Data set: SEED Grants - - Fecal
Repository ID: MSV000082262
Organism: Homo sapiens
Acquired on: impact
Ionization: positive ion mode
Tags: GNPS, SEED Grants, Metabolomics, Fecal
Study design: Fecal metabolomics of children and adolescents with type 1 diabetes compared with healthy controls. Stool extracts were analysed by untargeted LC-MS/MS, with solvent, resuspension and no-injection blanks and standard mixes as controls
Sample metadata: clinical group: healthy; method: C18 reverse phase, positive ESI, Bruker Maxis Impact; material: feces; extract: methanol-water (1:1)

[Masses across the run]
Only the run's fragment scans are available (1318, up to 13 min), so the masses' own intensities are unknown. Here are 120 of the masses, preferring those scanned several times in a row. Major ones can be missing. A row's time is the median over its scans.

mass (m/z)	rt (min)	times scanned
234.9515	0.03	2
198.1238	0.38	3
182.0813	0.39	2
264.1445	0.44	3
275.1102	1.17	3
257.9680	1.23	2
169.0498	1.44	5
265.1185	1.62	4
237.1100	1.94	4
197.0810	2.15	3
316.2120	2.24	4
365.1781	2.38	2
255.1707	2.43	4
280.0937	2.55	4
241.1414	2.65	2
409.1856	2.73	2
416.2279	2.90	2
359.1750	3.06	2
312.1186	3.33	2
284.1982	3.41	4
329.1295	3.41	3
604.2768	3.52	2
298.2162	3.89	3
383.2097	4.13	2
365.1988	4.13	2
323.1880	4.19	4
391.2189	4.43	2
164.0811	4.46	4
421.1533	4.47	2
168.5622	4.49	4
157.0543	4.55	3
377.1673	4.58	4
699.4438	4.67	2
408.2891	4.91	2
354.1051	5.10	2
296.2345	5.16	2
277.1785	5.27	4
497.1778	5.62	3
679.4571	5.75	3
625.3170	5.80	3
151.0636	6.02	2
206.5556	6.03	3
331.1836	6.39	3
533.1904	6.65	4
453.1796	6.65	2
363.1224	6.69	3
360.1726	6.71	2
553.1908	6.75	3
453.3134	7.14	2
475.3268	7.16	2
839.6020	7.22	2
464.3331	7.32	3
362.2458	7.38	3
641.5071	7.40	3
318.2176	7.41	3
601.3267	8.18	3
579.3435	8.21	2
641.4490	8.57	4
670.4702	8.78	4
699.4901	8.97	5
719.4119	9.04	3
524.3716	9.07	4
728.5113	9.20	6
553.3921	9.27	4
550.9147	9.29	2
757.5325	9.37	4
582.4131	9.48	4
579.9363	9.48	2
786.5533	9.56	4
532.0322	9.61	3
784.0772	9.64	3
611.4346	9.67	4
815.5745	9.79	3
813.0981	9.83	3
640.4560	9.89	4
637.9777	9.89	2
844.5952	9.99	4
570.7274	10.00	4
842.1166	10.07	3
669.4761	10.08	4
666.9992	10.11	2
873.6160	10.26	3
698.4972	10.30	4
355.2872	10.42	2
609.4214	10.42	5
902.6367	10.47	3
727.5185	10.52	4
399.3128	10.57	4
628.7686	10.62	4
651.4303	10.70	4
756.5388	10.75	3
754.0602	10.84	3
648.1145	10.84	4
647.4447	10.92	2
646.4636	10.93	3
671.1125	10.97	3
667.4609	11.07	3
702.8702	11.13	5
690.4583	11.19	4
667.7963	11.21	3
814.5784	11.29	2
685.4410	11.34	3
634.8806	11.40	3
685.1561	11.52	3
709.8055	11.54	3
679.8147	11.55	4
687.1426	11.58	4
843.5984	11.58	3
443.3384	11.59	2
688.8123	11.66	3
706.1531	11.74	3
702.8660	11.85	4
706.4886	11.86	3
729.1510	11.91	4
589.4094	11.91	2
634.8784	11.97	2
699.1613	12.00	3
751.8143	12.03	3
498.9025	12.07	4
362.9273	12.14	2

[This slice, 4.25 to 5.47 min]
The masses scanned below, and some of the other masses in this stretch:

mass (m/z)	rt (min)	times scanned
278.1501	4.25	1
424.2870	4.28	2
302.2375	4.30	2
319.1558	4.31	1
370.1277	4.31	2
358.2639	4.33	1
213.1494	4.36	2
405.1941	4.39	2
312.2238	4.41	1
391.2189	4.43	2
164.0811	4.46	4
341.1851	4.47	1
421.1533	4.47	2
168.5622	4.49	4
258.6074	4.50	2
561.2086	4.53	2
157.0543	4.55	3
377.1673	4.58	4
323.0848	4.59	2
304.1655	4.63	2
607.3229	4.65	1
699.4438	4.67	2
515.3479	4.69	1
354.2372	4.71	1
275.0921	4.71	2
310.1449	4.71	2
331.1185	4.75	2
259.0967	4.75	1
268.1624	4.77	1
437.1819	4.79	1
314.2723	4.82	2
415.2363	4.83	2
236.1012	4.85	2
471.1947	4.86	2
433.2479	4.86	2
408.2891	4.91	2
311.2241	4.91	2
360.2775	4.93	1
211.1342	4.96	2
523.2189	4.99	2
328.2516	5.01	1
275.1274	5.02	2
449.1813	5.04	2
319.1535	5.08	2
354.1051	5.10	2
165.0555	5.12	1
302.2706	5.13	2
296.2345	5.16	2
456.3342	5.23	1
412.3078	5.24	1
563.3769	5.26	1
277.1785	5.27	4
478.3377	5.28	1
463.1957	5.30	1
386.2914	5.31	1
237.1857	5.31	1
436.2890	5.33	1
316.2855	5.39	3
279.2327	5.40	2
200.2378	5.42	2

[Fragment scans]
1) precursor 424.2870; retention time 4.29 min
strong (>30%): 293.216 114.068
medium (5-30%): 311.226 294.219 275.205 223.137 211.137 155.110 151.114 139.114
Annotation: Small ions: 139.114 C9H15O+.

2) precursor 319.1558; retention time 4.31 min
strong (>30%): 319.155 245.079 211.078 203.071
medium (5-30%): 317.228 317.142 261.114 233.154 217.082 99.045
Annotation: Tentative composition C18H23O5+. A better scan would help confirm this.
Fragment ions: 99.045: C5H7O2+ | 203.071: C12H11O3+ (loss of C6H12O2) | 233.154: C15H21O2+ (loss of C3H2O3) | 245.079: C14H13O4+ (loss of C4H10O) | 261.114: C15H17O4+ (loss of C3H6O) | 319.155: C18H23O5+ (precursor)

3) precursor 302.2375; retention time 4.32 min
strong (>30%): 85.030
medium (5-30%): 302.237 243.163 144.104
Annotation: Losses from the precursor: C3H9N to 243.163. Small ions: 144.104 C7H14NO2+, 85.030 C4H5O2+.

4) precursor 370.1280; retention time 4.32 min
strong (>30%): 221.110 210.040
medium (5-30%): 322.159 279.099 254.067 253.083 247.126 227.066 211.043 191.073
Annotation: Level 4: C16H20FN3O4S | [M+H]+.
Fragment ions: 254.067: C12H13FNO2S+ (loss of C4H8N2O2) | 279.099: C14H16FN2OS+ (loss of C2H5NO3) | 322.159: C16H21FN3O3+ (loss of OS)

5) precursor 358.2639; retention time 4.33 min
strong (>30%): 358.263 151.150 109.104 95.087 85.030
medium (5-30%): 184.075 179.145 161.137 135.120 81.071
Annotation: Small ions: 151.150 C11H19+, 95.087 C7H11+, 85.030 C4H5O2+, 81.071 C6H9+.

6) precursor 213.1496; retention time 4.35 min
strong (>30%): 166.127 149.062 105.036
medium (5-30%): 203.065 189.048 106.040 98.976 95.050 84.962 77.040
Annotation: Tentative composition C12H21O3+. The call may need more than this one scan. Much of the strong signal is not assigned to this ion.

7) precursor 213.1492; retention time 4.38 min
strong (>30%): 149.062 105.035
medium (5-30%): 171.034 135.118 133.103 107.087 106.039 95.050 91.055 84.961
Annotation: Tentative composition C12H21O3+.
Fragment ions: 91.055: C7H7+ | 95.050: C6H7O+ (loss of C6H14O2) | 105.035: C7H5O+ | 107.087: C8H11+ (loss of C4H10O3) | 133.103: C10H13+ | 135.118: C10H15+ (loss of C2H6O3)

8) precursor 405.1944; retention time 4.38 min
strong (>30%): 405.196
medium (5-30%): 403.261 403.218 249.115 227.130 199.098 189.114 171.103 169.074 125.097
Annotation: No annotation.

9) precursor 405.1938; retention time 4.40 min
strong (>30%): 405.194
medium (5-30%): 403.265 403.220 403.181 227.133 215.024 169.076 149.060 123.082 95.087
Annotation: Small ions: 95.087 C7H11+.

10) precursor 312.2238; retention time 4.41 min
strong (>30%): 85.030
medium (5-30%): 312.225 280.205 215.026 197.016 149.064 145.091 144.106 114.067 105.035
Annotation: Small ions: 85.030 C4H5O2+.

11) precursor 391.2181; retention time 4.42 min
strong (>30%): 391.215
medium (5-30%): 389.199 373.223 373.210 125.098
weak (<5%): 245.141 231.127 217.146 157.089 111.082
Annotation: Losses from the precursor: H2O to 373.210. Small ions: 125.098 C8H13O+. Candidate ion formulas, none certain: C16H31N4O7+, score 0.22.

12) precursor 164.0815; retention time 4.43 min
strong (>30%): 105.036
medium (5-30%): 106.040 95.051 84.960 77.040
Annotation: Tentative composition C8H10N3O+. Much of the strong signal is not assigned to this ion.

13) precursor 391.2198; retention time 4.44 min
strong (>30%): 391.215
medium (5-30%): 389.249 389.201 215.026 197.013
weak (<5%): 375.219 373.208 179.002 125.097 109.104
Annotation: Losses from the precursor: H2O to 373.208.

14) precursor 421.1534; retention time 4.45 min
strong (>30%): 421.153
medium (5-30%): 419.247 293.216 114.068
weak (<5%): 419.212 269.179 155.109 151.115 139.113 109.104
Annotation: Small ions: 155.109 C9H15O2+.

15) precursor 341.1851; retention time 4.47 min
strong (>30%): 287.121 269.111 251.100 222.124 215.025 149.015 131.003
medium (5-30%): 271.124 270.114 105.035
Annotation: Unassigned.

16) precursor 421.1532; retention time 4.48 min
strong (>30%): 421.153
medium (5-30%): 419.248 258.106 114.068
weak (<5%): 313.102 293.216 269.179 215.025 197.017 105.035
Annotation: No annotation.

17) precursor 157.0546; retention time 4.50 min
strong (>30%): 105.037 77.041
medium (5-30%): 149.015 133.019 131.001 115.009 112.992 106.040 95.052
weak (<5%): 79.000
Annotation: Candidate ion formulas, none certain: C5H9N4S+, score 0.46.

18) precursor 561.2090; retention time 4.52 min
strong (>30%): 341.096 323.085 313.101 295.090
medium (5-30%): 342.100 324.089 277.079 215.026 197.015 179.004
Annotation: Candidate ion formulas, none certain: C27H33N2O11+, score 0.39.

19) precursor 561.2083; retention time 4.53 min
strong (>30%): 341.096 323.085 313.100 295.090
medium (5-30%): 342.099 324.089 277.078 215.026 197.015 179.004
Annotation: Candidate ion formulas, none certain: C27H33N2O11+, score 0.38.

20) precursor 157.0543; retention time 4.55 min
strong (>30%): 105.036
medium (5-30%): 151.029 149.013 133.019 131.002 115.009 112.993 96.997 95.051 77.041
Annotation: Losses from the precursor: C3H6 to 115.009. Candidate ion formulas, none certain: C5H9N4S+, score 0.08.

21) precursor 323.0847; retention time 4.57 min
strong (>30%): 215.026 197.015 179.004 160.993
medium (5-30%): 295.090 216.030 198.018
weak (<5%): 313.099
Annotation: Candidate ion formulas, none certain: C18H15N2O2S+, score 0.63; C12H16N2NaO7+, score 0.10. The first would be C18H14N2O2S as [M+H]+.

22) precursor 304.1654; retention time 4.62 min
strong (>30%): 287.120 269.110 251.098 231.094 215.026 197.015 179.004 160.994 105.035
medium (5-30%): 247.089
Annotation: Not annotated.

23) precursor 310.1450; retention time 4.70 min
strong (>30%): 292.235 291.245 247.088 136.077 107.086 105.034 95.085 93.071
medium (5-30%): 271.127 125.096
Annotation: Small ions: 93.071 C7H9+.

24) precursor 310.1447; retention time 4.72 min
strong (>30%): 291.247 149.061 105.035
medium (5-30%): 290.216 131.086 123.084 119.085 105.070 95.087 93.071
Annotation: Small ions: 95.087 C7H11+, 93.071 C7H9+.

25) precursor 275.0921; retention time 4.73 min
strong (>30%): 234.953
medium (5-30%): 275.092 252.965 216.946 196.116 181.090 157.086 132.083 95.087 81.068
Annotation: Small ions: 95.087 C7H11+.

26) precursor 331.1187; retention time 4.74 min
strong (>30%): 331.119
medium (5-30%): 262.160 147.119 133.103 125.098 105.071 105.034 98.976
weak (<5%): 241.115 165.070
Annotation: Tentative composition C18H19O6+. A better scan would help confirm this.

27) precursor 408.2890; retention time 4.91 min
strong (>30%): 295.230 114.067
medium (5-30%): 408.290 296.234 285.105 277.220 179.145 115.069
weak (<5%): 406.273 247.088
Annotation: Candidate ion formulas, none certain: C27H38NO2+, score 0.80; C22H38N3O4+, score 0.13. The first would be C27H37NO2 as [M+H]+. If C27H38NO2+: peaks explained: 277.220 C18H29O2+, 179.145 C12H19O+.

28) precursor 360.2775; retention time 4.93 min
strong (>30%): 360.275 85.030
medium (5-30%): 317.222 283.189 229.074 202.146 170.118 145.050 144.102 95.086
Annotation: A weak lead: CAR 12:0;O, C19H38NO5, [M]+.
Fragment ions: 85.030: C4H5O2+ | 95.086: C7H11+ | 144.102: C7H14NO2+ | 145.050: C6H9O4+ | 170.118: C9H16NO2+ (loss of C10H22O3) | 202.146: C10H20NO3+ (loss of C9H18O2) | 283.189: C16H27O4+ | 360.275: C19H38NO5+ (precursor)

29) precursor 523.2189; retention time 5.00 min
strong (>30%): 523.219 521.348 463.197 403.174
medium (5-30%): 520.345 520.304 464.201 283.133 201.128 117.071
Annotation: C24H36NaO11+; most likely C24H36O11 as [M+Na]+. No structure assigned.
Fragment ions: 117.071: C9H9+ | 201.128: C14H17O+ | 523.219: C24H36NaO11+ (precursor)

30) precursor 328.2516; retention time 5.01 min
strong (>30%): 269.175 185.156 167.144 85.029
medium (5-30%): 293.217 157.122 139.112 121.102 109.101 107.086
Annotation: A weak lead: CAR 11:1, C18H33NO4, [M+H]+.
Fragment ions: 85.029: C4H5O2+ | 107.086: C8H11+ | 109.101: C8H13+ | 121.102: C9H13+ | 139.112: C9H15O+ (loss of C9H19NO3) | 157.122: C9H17O2+ (loss of C9H17NO2) | 167.144: C11H19O+ (loss of C7H15NO3) | 185.156: C11H21O2+ (loss of C7H13NO2) | 269.175: C15H25O4+ (loss of C3H9N)

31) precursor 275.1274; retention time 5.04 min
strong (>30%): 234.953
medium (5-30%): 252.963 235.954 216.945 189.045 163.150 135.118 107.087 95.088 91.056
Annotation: Small ions: 163.150 C12H19+, 135.118 C10H15+, 107.087 C8H11+, 95.088 C7H11+.

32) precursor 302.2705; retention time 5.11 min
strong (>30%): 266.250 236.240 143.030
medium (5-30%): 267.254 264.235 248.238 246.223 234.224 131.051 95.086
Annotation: Tentative composition C17H36NO3+.
Fragment ions: 95.086: C7H11+ | 234.224: C16H28N+ | 236.240: C16H30N+ | 248.238: C17H30N+ (loss of 3 H2O) | 266.250: C17H32NO+ (loss of 2 H2O)

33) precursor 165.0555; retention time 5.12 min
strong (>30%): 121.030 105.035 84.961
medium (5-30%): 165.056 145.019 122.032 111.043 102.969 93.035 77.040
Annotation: Composition C9H9O3+; not identified further.
Fragment ions: 77.040: C6H5+ (loss of C3H4O3) | 93.035: C6H5O+ (loss of C3H4O2) | 105.035: C7H5O+ (loss of C2H4O2) | 111.043: C6H7O2+ (loss of C3H2O) | 121.030: C7H5O2+ (loss of C2H4O) | 165.056: C9H9O3+ (precursor)

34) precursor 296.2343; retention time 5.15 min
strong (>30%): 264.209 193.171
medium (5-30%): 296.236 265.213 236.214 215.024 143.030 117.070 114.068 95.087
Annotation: Losses from the precursor: CH4O to 264.209. Small ions: 95.087 C7H11+. Candidate ion formulas, none certain: C16H30N3O2+, score 0.26.

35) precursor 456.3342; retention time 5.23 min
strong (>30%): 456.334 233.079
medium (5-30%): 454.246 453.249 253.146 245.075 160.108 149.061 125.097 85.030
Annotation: Tentative composition C25H46NO6+. The call may need more than this one scan.
Fragment ions: 85.030: C4H5O2+ | 125.097: C8H13O+ | 149.061: C9H9O2+ | 233.079: C13H13O4+ | 253.146: C14H21O4+ | 456.334: C25H46NO6+ (precursor)

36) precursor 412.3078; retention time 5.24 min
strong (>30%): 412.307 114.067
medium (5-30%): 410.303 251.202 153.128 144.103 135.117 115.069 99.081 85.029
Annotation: Small ions: 85.029 C4H5O2+. Candidate ion formulas, none certain: C23H42NO5+, score 0.30.

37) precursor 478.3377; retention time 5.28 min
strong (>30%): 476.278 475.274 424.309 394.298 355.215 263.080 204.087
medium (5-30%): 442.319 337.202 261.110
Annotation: Losses from the precursor: 2 H2O to 442.319, 3 H2O to 424.309.

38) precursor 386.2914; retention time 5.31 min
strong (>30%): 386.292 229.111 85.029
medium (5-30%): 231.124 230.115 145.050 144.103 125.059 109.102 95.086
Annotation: CAR 14:1;O, C21H39NO5, [M+H]+; acylcarnitine by its class-specific fragments.
Fragment ions: 85.029: C4H5O2+ | 95.086: C7H11+ | 109.102: C8H13+ | 125.059: C7H9O2+ | 144.103: C7H14NO2+ | 145.050: C6H9O4+ | 231.124: C11H19O5+ (loss of C10H21N) | 386.292: C21H40NO5+ (precursor)

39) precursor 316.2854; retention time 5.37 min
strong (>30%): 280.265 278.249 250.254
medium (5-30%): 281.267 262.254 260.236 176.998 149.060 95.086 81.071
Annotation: Tentative composition C18H38NO3+.
Fragment ions: 81.071: C6H9+ | 95.086: C7H11+ | 250.254: C17H32N+ | 262.254: C18H32N+ (loss of 3 H2O) | 280.265: C18H34NO+ (loss of 2 H2O)

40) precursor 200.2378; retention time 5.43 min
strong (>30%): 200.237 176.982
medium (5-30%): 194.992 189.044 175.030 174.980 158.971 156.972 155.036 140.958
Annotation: Tentative composition C13H30N+. Much of the strong signal is not assigned to this ion.

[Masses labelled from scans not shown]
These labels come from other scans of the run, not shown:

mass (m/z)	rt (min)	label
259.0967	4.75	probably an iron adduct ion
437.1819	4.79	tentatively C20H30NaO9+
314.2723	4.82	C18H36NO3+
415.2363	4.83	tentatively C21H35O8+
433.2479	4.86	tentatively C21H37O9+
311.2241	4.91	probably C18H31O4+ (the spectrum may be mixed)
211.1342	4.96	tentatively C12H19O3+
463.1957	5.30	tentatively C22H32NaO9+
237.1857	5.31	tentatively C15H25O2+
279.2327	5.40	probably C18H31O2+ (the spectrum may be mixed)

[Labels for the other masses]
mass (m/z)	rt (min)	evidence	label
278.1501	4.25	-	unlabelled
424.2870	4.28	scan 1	unlabelled
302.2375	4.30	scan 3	unlabelled
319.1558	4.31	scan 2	tentatively C18H23O5+
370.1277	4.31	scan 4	probably C16H20FN3O4S [M+H]+
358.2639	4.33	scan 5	unlabelled
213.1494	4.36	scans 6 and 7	tentatively C12H21O3+ (the spectrum may be mixed)
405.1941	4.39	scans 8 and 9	unlabelled
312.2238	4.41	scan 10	unlabelled
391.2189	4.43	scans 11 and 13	unlabelled
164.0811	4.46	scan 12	tentatively C8H10N3O+ (the spectrum may be mixed)
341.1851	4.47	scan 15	unlabelled
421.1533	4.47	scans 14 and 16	unlabelled
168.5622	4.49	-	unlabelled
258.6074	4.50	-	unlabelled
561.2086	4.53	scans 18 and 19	unlabelled
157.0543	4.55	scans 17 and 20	unlabelled
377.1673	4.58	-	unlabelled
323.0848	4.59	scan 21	unlabelled
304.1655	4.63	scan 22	unlabelled
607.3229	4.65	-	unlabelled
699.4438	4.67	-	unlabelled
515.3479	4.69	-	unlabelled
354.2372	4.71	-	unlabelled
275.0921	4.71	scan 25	unlabelled
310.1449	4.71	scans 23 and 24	unlabelled
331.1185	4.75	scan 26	tentatively C18H19O6+
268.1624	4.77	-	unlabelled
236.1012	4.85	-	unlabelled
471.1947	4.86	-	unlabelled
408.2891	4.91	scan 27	unlabelled
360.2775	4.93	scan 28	tentatively CAR 12:0;O, C19H38NO5 [M]+
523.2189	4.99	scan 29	probably C24H36O11 [M+Na]+
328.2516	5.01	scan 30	tentatively CAR 11:1, C18H33NO4 [M+H]+
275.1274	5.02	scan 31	unlabelled
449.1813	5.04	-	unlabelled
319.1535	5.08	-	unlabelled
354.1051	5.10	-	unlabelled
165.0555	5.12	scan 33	C9H9O3+
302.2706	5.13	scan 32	tentatively C17H36NO3+
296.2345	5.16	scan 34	unlabelled
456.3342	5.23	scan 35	tentatively C25H46NO6+
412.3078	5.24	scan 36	unlabelled
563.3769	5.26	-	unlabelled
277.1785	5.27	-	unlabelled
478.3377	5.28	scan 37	unlabelled
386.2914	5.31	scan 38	CAR 14:1;O, C21H39NO5 [M+H]+
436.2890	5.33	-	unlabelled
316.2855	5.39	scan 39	tentatively C18H38NO3+
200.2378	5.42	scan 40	tentatively C13H30N+ (the spectrum may be mixed)